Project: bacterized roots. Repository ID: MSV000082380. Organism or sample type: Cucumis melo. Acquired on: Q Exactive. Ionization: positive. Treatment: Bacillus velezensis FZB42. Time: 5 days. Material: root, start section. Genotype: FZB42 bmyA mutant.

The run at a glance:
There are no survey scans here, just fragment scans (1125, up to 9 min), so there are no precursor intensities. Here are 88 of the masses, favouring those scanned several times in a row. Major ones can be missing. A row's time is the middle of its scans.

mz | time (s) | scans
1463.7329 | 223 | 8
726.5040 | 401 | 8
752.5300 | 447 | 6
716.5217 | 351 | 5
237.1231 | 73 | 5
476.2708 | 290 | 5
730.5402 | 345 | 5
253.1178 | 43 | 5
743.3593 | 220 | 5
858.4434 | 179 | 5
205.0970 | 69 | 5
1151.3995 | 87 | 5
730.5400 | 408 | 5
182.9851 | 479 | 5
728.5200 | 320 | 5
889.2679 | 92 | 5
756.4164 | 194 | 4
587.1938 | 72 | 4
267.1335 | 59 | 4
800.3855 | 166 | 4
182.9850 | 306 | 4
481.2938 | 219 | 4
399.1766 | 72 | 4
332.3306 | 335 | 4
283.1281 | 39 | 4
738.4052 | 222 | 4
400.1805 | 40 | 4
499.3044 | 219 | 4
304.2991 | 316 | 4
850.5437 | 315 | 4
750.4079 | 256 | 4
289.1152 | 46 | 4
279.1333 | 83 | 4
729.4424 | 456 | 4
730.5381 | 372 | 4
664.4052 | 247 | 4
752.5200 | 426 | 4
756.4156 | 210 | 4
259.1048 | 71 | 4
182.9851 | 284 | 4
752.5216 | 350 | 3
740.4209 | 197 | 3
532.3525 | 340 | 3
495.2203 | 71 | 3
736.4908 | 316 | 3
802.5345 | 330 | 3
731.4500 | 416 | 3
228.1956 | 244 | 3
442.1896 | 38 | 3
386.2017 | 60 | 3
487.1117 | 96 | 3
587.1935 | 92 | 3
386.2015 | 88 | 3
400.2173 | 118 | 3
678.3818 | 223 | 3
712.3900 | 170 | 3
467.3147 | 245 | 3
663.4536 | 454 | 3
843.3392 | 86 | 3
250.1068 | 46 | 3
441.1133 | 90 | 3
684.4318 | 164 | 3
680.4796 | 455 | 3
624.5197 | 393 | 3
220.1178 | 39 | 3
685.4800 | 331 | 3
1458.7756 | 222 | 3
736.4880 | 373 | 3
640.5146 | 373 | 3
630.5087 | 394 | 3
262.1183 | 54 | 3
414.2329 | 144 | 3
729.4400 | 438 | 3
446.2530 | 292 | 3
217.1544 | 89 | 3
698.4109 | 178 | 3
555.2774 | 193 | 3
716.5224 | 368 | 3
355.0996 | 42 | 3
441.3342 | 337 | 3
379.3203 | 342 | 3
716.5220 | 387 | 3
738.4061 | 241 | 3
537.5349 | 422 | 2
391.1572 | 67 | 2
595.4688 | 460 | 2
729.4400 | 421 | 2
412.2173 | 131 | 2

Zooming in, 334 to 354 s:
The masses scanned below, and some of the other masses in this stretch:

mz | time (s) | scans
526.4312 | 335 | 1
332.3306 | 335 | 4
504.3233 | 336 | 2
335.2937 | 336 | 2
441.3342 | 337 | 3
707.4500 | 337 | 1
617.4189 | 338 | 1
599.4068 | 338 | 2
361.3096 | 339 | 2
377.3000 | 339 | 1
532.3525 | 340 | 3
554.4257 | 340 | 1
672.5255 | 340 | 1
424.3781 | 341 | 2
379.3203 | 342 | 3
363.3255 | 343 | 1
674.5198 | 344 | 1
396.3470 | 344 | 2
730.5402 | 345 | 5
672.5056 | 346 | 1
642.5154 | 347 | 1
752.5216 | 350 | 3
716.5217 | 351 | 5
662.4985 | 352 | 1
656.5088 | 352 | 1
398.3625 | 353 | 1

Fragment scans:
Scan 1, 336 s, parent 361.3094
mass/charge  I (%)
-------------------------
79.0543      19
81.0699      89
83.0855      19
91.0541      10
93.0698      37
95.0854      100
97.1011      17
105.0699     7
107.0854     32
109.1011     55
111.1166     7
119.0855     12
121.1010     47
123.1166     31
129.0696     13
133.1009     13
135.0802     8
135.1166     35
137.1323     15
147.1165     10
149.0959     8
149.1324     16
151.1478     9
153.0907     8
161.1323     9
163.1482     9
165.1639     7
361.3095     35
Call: The ion is C24H41O2+.

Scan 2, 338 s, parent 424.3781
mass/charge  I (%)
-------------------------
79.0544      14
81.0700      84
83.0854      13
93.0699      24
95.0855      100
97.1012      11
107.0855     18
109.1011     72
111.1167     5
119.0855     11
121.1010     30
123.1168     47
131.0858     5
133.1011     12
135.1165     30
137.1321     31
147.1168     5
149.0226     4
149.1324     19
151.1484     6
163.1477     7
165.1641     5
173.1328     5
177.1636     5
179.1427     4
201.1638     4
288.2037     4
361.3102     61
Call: Assigned product ions: 95.0855 C7H11+, 81.0700 C6H9+. The ion is C26H50NO3+.

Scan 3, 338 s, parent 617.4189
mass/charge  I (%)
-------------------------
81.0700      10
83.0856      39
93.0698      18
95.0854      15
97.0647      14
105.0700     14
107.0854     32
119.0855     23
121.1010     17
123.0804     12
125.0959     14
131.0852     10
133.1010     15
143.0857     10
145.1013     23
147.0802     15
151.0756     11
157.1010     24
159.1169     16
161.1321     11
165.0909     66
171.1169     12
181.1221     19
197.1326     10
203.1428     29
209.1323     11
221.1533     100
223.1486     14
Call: Fragments: 221.1533 C14H21O2+, 165.0909 C10H13O2+, 107.0854 C8H11+, 83.0856 C6H11+. Ion formula probably C40H57O5+. Likely class: Prenol lipids.

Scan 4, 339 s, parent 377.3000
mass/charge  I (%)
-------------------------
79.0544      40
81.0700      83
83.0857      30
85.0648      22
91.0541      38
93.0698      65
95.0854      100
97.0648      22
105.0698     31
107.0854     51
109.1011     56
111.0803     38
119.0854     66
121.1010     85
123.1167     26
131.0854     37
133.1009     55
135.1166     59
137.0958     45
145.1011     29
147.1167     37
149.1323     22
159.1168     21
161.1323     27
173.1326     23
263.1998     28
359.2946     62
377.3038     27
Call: Fragments with one fitting formula: 121.1010 C9H13+, 119.0854 C9H11+, 95.0854 C7H11+, 93.0698 C7H9+, 81.0700 C6H9+. Tentative formulas, best first: C19H41N2O5+, score 0.42. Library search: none.

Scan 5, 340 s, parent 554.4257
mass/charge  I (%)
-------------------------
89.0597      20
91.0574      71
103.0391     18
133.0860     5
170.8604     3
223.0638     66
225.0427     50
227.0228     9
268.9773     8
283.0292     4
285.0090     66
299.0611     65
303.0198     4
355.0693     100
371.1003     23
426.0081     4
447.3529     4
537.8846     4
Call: Reads as siloxane background ion.

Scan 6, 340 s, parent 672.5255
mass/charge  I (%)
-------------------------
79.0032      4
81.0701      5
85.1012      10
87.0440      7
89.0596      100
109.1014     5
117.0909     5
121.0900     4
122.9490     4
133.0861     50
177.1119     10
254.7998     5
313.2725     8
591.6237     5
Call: Fragments: 177.1119 C8H17O4+, 133.0861 C6H13O3+, 89.0596 C4H9O2+, 85.1012 C6H13+. C34H74NO11+; most likely C34H70O11 as [M+NH4]+. No structure assigned. Likely class: Organooxygen compounds.
Structure candidates for C34H70O11 [M+NH4]+, most likely first: CCCCCCCCCCCCCCOCCOCCOCCOCCOCCOCCOCCOCCOCCOCCO 28%; CCCCCCCCCCCCC(C)OCCOCCOCCOCCOCCOCCOCCOCCOCCOCCO (in silico) 5%; none of these 67%

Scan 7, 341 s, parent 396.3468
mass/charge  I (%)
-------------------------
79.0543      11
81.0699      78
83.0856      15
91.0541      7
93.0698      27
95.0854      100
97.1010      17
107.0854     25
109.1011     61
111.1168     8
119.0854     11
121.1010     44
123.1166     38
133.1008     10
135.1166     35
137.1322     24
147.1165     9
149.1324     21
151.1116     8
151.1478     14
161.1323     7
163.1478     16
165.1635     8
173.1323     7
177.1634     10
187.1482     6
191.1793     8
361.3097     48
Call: Assigned ions: 95.0854 C7H11+, 81.0699 C6H9+. The ion is C24H46NO3+.

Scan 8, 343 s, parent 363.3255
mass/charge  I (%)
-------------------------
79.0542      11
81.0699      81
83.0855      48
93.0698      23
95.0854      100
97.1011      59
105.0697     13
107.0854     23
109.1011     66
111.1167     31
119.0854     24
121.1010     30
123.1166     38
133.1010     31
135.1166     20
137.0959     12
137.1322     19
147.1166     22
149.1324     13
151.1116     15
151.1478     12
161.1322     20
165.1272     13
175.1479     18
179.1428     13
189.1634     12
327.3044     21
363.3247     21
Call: Neutral losses: 2 H2O to 327.3044. Fragment formulas: 109.1011 C8H13+, 97.1011 C7H13+, 95.0854 C7H11+, 81.0699 C6H9+. C24H43O2+; most likely C24H42O2 as [M+H]+. No structure assigned.

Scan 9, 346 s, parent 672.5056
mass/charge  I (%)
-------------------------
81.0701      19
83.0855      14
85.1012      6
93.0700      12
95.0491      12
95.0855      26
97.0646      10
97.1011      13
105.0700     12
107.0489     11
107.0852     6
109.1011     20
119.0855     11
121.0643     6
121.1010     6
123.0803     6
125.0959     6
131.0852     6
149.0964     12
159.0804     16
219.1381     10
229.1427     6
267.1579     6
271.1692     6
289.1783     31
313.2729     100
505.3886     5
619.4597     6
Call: C37H70NO9+; most likely C37H66O9 as [M+NH4]+. No structure assigned.

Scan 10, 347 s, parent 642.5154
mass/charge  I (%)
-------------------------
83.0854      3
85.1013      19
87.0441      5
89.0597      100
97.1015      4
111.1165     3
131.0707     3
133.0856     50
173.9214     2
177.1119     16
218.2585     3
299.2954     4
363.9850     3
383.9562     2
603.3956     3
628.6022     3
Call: C33H72NO10+; most likely C33H68O10 as [M+NH4]+. No structure assigned.
Structure candidates for C33H68O10 [M+NH4]+, most likely first: CCCCCCCCCCCCCCCOCCOCCOCCOCCOCCOCCOCCOCCOCCO 46%; CCCCCCCCCCCCCC(C)OCCOCCOCCOCCOCCOCCOCCOCCOCCO (in silico) 3%; none of these 51%

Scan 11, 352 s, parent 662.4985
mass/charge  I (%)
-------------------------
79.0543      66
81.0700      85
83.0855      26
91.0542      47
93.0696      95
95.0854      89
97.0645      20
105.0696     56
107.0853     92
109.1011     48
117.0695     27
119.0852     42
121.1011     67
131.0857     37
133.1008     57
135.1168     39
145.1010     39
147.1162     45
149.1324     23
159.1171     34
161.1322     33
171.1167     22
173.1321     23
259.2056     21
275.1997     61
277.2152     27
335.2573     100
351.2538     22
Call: Ion formula probably C39H68NO7+.

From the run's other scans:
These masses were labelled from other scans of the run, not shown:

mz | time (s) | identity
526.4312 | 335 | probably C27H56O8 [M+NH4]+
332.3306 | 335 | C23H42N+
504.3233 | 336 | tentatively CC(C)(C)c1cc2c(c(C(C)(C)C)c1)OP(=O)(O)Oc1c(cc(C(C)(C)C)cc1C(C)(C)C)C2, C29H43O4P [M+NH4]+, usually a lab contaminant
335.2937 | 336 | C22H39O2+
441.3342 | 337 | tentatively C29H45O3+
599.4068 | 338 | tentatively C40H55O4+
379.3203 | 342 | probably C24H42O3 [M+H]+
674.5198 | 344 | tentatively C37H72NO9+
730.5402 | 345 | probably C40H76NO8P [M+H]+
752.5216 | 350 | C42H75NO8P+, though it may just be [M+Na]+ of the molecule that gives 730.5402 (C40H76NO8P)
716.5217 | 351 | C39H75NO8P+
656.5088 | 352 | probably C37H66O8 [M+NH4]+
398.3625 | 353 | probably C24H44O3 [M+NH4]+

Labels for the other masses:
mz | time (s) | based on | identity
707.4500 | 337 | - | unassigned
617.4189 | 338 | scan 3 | tentatively C40H57O5+
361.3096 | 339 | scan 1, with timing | probably [M+H-H2O]+ of the molecule that gives 379.3203 (C24H42O3)
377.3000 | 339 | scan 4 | unassigned
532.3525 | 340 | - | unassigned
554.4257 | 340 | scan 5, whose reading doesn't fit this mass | unassigned
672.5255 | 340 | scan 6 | probably C34H70O11 [M+NH4]+
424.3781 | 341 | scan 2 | C26H50NO3+
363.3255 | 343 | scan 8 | probably C24H42O2 [M+H]+
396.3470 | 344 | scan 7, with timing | probably [M+NH4]+ of the molecule that gives 379.3203 (C24H42O3)
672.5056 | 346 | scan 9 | probably C37H66O9 [M+NH4]+
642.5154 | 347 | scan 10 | probably C33H68O10 [M+NH4]+
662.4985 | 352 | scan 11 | tentatively C39H68NO7+

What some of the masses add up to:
- At 342 s, 3 masses probably come from one molecule, C24H42O3: 379.3203 [M+H]+, 396.3470 [M+NH4]+ and 361.3096 [M+H-H2O]+.